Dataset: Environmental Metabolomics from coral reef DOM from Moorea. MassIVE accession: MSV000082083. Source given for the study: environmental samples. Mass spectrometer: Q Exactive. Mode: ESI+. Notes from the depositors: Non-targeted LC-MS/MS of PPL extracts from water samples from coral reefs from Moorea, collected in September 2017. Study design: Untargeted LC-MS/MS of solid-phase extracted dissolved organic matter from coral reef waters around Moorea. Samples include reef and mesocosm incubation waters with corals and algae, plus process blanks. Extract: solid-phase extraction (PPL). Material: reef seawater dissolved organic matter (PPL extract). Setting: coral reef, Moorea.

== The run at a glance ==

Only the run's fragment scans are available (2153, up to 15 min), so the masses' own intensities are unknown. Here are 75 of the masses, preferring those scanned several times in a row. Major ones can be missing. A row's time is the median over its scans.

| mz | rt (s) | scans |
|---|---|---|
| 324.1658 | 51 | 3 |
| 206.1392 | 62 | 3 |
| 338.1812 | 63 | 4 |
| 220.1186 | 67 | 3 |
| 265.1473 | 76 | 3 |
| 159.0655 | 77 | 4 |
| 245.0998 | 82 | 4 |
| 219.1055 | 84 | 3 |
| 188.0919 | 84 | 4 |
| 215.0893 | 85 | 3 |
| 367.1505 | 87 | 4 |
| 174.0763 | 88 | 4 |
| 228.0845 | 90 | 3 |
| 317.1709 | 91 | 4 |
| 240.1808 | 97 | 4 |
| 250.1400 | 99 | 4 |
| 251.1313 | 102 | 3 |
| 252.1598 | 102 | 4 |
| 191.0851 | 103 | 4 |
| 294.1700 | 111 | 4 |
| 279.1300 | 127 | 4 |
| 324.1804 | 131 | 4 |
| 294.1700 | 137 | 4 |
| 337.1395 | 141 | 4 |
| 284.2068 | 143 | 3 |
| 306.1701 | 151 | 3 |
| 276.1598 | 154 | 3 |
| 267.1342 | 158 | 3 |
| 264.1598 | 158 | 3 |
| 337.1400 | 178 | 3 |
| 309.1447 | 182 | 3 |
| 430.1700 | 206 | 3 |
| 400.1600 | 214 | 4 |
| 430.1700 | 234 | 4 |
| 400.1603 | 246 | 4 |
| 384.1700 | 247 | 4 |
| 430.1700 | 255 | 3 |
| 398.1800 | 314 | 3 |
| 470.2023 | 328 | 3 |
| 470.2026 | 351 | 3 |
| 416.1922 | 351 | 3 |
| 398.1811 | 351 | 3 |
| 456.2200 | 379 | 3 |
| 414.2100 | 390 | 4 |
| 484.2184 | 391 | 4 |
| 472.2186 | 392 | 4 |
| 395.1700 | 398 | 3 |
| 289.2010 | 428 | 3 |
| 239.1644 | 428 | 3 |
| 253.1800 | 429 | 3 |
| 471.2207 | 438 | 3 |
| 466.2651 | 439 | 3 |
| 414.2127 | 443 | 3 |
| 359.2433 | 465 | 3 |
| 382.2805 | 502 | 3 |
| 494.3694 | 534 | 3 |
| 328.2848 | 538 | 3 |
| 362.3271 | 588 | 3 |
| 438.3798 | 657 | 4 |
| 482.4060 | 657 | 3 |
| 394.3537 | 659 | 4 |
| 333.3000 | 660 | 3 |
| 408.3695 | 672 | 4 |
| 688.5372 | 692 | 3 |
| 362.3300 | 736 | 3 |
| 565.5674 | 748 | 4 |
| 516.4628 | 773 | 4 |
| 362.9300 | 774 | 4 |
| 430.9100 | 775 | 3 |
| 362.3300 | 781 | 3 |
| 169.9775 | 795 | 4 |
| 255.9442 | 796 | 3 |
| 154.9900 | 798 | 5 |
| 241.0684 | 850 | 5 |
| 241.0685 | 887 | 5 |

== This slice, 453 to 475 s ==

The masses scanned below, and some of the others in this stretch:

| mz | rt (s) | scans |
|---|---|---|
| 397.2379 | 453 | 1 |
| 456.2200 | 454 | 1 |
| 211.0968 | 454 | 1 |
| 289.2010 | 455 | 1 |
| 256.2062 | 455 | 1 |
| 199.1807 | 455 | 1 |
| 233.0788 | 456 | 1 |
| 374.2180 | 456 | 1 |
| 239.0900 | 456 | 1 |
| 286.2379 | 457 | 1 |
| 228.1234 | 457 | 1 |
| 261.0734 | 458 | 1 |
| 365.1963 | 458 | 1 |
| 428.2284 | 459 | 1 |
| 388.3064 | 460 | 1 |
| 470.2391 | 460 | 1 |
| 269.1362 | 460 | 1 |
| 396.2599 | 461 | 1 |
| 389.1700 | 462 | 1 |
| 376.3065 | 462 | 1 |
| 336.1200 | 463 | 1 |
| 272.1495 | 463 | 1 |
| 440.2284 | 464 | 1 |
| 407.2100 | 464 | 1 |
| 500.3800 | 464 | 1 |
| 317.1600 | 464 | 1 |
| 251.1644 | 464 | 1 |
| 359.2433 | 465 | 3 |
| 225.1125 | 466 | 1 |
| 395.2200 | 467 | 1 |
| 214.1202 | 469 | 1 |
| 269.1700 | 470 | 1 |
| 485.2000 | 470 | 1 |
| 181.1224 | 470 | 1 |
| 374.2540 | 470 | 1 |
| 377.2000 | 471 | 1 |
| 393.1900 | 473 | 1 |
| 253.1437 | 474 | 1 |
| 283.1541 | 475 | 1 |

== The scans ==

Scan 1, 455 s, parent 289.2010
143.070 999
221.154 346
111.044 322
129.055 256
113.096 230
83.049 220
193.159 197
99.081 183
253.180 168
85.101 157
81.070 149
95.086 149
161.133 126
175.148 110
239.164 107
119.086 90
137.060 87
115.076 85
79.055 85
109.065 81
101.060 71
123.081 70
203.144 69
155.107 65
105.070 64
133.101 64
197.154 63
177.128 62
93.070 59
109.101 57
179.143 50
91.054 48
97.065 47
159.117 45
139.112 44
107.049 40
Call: C15H29O5+; most likely C15H28O5 as [M+H]+. No structure assigned.
Assigned peaks:
253.180 = C15H25O3+
239.164 = C14H23O3+
221.154 = C14H21O2+
203.144 = C14H19O+
197.154 = C12H21O2+
193.159 = C13H21O+
179.143 = C12H19O+
177.128 = C12H17O+
175.148 = C13H19+
161.133 = C12H17+
159.117 = C12H15+
155.107 = C9H15O2+
143.070 = C7H11O3+
139.112 = C9H15O+
137.060 = C8H9O2+
133.101 = C10H13+
129.055 = C6H9O3+
123.081 = C8H11O+
119.086 = C9H11+
115.076 = C6H11O2+
113.096 = C7H13O+
111.044 = C6H7O2+
109.101 = C8H13+
109.065 = C7H9O+
105.070 = C8H9+
101.060 = C5H9O2+
99.081 = C6H11O+
97.065 = C6H9O+
95.086 = C7H11+
93.070 = C7H9+
91.054 = C7H7+
85.101 = C6H13+
83.049 = C5H7O+
81.070 = C6H9+
79.055 = C6H7+

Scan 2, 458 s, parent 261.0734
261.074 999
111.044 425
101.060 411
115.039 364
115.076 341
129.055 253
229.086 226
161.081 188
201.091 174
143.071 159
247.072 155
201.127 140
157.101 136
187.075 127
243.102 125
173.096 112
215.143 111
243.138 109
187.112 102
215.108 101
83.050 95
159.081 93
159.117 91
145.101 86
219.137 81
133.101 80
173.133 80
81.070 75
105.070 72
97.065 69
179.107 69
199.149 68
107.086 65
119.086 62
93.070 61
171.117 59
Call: Tentative composition C12H14NaO5+.
Assigned peaks:
261.074 = C12H14NaO5+ (precursor)
187.075 = C12H11O2+
159.081 = C11H11O+
143.071 = C7H11O3+
133.101 = C10H13+
129.055 = C6H9O3+
119.086 = C9H11+
115.076 = C6H11O2+
115.039 = C5H7O3+
111.044 = C6H7O2+
107.086 = C8H11+
105.070 = C8H9+
101.060 = C5H9O2+
97.065 = C6H9O+
93.070 = C7H9+
83.050 = C5H7O+
81.070 = C6H9+

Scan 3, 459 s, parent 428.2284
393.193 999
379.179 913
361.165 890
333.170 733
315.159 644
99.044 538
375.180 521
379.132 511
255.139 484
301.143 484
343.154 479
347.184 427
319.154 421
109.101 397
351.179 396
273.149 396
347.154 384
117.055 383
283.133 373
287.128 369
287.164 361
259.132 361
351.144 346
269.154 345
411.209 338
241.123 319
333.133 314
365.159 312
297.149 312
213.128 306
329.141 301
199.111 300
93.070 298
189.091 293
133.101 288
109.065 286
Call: C21H34NO8+; most likely C21H30O8 as [M+NH4]+. No structure assigned.
Assigned peaks:
375.180 = C21H27O6+
365.159 = C19H25O7+
361.165 = C20H25O6+
351.144 = C18H23O7+
347.184 = C20H27O5+
343.154 = C20H23O5+
333.170 = C19H25O5+
333.133 = C18H21O6+
319.154 = C18H23O5+
315.159 = C19H23O4+
301.143 = C18H21O4+
297.149 = C19H21O3+
287.164 = C18H23O3+
283.133 = C18H19O3+
269.154 = C18H21O2+
213.128 = C15H17O+
199.111 = C14H15O+
189.091 = C12H13O2+
133.101 = C10H13+
117.055 = C5H9O3+
109.101 = C8H13+
109.065 = C7H9O+
99.044 = C5H7O2+
93.070 = C7H9+

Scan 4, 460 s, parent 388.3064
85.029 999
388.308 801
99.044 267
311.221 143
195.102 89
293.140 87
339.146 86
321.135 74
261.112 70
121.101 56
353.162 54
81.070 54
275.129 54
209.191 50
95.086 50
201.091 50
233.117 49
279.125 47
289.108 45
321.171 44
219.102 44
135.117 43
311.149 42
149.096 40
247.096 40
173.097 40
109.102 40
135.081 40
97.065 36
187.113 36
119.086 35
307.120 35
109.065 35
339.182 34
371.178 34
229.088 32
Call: Composition C21H42NO5+; not identified further.
Assigned peaks:
388.308 = C21H42NO5+ (precursor)
311.221 = C18H31O4+
209.191 = C14H25O+
195.102 = C11H15O3+
149.096 = C10H13O+
135.117 = C10H15+
121.101 = C9H13+
99.044 = C5H7O2+
95.086 = C7H11+
85.029 = C4H5O2+
81.070 = C6H9+

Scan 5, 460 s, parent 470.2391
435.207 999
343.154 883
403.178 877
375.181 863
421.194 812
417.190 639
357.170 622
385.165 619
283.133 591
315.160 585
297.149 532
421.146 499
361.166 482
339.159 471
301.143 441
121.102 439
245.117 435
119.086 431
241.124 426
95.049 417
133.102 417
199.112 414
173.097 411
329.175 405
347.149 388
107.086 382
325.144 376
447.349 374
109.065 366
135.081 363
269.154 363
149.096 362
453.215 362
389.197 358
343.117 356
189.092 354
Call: C23H36NO9+; most likely C23H32O9 as [M+NH4]+. No structure assigned.
Assigned peaks:
417.190 = C23H29O7+
389.197 = C22H29O6+
385.165 = C22H25O6+
375.181 = C21H27O6+
361.166 = C20H25O6+
357.170 = C21H25O5+
343.154 = C20H23O5+
339.159 = C21H23O4+
329.175 = C20H25O4+
325.144 = C20H21O4+
245.117 = C15H17O3+
199.112 = C14H15O+
189.092 = C12H13O2+
173.097 = C12H13O+
149.096 = C10H13O+
135.081 = C9H11O+
133.102 = C10H13+
121.102 = C9H13+
119.086 = C9H11+
109.065 = C7H9O+
107.086 = C8H11+
95.049 = C6H7O+

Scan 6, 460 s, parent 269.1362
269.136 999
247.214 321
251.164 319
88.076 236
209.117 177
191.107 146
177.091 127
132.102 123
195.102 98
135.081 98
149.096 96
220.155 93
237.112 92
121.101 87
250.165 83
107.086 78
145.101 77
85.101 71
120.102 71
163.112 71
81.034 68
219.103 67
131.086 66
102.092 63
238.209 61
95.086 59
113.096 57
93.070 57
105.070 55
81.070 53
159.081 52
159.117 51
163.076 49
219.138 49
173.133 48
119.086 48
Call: Tentative composition C12H22NaO5+. Another ion of the same compound would help confirm this.
Assigned peaks:
269.136 = C12H22NaO5+ (precursor)
209.117 = C12H17O3+
195.102 = C11H15O3+
191.107 = C12H15O2+
177.091 = C11H13O2+
163.112 = C11H15O+
163.076 = C10H11O2+
159.081 = C11H11O+
149.096 = C10H13O+
145.101 = C11H13+
135.081 = C9H11O+
131.086 = C10H11+
121.101 = C9H13+
119.086 = C9H11+
113.096 = C7H13O+
107.086 = C8H11+
105.070 = C8H9+
95.086 = C7H11+
93.070 = C7H9+
85.101 = C6H13+
81.070 = C6H9+
81.034 = C5H5O+

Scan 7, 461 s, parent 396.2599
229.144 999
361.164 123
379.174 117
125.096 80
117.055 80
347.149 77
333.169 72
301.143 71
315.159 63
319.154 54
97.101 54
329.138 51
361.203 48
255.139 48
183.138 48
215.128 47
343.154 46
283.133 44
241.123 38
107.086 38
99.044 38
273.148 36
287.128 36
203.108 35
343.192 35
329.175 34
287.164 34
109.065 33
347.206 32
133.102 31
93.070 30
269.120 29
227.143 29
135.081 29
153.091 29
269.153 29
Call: Composition C18H38NO8+; not identified further. Some main peaks are unassigned, so the spectrum may be mixed.

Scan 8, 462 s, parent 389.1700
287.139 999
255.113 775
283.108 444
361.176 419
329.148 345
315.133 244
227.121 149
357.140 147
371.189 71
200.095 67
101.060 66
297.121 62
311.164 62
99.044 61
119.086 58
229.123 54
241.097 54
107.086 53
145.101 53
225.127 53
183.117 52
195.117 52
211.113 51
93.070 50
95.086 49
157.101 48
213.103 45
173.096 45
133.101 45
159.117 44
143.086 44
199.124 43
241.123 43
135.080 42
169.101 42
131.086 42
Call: C20H25N2O6+; most likely C20H24N2O6 as [M+H]+. No structure assigned.
Assigned peaks:
361.176 = C19H25N2O5+
315.133 = C17H19N2O4+
287.139 = C16H19N2O3+
283.108 = C16H15N2O3+
255.113 = C15H15N2O2+
241.123 = C16H17O2+
241.097 = C14H13N2O2+
229.123 = C15H17O2+
225.127 = C16H17O+
213.103 = C13H13N2O+
211.113 = C15H15O+
199.124 = C13H15N2+
195.117 = C15H15+
183.117 = C14H15+
173.096 = C12H13O+
169.101 = C13H13+
159.117 = C12H15+
157.101 = C12H13+
145.101 = C11H13+
143.086 = C11H11+
135.080 = C9H11O+
133.101 = C10H13+
131.086 = C10H11+
119.086 = C9H11+
107.086 = C8H11+
101.060 = C5H9O2+
99.044 = C5H7O2+
95.086 = C7H11+
93.070 = C7H9+

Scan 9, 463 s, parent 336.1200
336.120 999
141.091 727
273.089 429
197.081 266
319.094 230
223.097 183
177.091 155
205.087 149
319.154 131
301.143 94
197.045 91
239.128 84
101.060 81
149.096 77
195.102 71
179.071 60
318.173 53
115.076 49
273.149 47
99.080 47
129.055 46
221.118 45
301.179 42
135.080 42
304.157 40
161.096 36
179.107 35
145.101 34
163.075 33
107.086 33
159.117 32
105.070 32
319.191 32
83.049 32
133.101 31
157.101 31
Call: Reads as calcium adduct ion (CaC11H24N2O7+).

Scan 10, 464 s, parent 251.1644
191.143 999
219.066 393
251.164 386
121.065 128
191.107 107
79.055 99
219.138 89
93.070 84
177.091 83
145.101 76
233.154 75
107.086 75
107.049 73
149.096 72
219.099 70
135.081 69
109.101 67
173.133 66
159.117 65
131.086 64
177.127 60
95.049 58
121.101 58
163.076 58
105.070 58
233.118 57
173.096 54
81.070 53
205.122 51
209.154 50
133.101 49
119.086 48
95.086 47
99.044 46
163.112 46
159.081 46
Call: C15H23O3+; most likely C15H22O3 as [M+H]+. No structure assigned.
Assigned peaks:
251.164 = C15H23O3+ (precursor)
233.154 = C15H21O2+
219.138 = C14H19O2+
209.154 = C13H21O2+
205.122 = C13H17O2+
191.143 = C13H19O+
191.107 = C12H15O2+
177.127 = C12H17O+
177.091 = C11H13O2+
173.133 = C13H17+
173.096 = C12H13O+
163.112 = C11H15O+
163.076 = C10H11O2+
159.117 = C12H15+
149.096 = C10H13O+
145.101 = C11H13+
135.081 = C9H11O+
133.101 = C10H13+
131.086 = C10H11+
121.101 = C9H13+
121.065 = C8H9O+
119.086 = C9H11+
109.101 = C8H13+
107.086 = C8H11+
107.049 = C7H7O+
105.070 = C8H9+
99.044 = C5H7O2+
95.086 = C7H11+
95.049 = C6H7O+
93.070 = C7H9+
81.070 = C6H9+
79.055 = C6H7+

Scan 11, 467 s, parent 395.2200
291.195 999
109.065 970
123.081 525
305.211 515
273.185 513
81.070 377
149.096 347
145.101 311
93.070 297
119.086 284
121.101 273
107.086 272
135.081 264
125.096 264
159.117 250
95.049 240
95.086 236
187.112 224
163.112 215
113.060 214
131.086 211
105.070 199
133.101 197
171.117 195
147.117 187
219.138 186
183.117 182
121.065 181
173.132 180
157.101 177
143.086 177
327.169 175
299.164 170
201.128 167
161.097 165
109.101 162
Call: Formula candidates: C23H32NaO4+ 0.10. Fragments with one fitting formula: 173.132 C13H17+, 171.117 C13H15+, 163.112 C11H15O+, 159.117 C12H15+, 157.101 C12H13+, 149.096 C10H13O+, 147.117 C11H15+, 145.101 C11H13+, 143.086 C11H11+, 135.081 C9H11O+, 133.101 C10H13+, 131.086 C10H11+, 125.096 C8H13O+, 123.081 C8H11O+, 121.101 C9H13+, 121.065 C8H9O+, 119.086 C9H11+, 113.060 C6H9O2+, 109.101 C8H13+, 109.065 C7H9O+, 107.086 C8H11+, 105.070 C8H9+, 95.086 C7H11+, 95.049 C6H7O+, 93.070 C7H9+, 81.070 C6H9+.

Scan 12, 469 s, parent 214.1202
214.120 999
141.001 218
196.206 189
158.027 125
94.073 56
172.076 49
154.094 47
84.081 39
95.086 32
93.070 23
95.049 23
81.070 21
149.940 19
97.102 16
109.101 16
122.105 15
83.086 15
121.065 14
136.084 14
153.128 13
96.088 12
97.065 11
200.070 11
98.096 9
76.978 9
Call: Tentative composition C12H17NNaO+. Another ion of the same compound would help confirm this.

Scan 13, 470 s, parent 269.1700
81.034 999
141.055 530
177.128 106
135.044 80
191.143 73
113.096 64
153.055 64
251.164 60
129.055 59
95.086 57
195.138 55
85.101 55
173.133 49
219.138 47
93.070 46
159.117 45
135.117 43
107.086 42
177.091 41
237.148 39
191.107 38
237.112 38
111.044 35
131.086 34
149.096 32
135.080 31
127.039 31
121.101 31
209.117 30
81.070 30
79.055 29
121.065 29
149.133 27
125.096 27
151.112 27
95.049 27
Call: Fragments with one fitting formula: 113.096 C7H13O+, 95.086 C7H11+, 85.101 C6H13+, 81.034 C5H5O+.

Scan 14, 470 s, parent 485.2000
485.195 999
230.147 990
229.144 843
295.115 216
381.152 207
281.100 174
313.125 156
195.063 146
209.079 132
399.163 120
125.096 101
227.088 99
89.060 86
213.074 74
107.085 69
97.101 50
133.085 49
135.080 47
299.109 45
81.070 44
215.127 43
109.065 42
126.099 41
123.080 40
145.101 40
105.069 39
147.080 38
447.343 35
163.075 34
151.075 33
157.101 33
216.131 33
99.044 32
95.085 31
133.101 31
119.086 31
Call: Fragments with one fitting formula: 125.096 C8H13O+, 107.085 C8H11+, 97.101 C7H13+, 89.060 C4H9O2+.

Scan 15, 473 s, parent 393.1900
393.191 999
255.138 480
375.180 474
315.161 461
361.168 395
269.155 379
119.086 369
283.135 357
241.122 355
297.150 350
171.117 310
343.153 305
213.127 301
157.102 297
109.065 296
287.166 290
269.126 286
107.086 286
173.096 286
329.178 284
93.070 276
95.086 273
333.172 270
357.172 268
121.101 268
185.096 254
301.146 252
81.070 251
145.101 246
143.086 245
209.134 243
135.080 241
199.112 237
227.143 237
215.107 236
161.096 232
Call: C21H29O7+; most likely C21H28O7 as [M+H]+. No structure assigned.
Assigned peaks:
393.191 = C21H29O7+ (precursor)
375.180 = C21H27O6+
297.150 = C19H21O3+
255.138 = C17H19O2+
241.122 = C16H17O2+
227.143 = C16H19O+
215.107 = C14H15O2+
213.127 = C15H17O+
209.134 = C16H17+
199.112 = C14H15O+
185.096 = C13H13O+
173.096 = C12H13O+
171.117 = C13H15+
161.096 = C11H13O+
157.102 = C12H13+
145.101 = C11H13+
143.086 = C11H11+
135.080 = C9H11O+
121.101 = C9H13+
119.086 = C9H11+
109.065 = C7H9O+
107.086 = C8H11+
95.086 = C7H11+
93.070 = C7H9+
81.070 = C6H9+

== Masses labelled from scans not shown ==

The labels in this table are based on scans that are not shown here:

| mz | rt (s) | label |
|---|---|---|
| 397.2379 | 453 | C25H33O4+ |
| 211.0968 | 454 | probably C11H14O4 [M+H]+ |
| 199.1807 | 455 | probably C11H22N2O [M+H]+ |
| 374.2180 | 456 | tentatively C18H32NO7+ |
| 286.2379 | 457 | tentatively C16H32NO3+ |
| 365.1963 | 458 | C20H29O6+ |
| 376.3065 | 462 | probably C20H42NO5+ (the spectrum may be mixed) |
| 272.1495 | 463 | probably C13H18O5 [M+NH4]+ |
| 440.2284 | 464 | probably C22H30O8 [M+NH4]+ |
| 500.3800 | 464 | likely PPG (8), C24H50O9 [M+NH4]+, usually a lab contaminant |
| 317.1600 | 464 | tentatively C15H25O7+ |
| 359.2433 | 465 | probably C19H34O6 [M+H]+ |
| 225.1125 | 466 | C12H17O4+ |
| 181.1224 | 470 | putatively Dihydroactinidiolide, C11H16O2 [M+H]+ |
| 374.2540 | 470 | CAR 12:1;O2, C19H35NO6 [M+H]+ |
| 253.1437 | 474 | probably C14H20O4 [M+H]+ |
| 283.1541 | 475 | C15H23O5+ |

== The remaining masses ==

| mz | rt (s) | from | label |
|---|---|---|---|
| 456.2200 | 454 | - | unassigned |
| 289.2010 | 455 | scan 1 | probably C15H28O5 [M+H]+ |
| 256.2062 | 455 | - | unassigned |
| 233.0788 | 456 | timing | probably [M+Na]+ of the molecule that gives 211.0968 (C11H14O4) |
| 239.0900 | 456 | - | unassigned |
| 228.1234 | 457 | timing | probably [M+NH4]+ of the molecule that gives 211.0968 (C11H14O4) |
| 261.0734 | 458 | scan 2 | tentatively C12H14NaO5+ |
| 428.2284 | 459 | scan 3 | probably C21H30O8 [M+NH4]+ |
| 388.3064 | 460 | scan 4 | C21H42NO5+ |
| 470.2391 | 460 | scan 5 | probably C23H32O9 [M+NH4]+ |
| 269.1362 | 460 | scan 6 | tentatively C12H22NaO5+ |
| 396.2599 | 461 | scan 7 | probably C18H38NO8+ (the spectrum may be mixed) |
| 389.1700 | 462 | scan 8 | probably C20H24N2O6 [M+H]+ |
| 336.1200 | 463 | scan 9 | probably a calcium adduct ion |
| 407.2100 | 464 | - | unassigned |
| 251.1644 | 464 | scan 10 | probably C15H22O3 [M+H]+ |
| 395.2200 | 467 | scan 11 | unassigned |
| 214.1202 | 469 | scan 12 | tentatively C12H17NNaO+ |
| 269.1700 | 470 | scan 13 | unassigned |
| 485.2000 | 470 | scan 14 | unassigned |
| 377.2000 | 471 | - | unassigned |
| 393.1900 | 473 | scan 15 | probably C21H28O7 [M+H]+ |

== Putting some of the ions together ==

- At 454 s, 3 masses probably come from one molecule, C11H14O4: 211.0968 [M+H]+, 233.0788 [M+Na]+ and 228.1234 [M+NH4]+.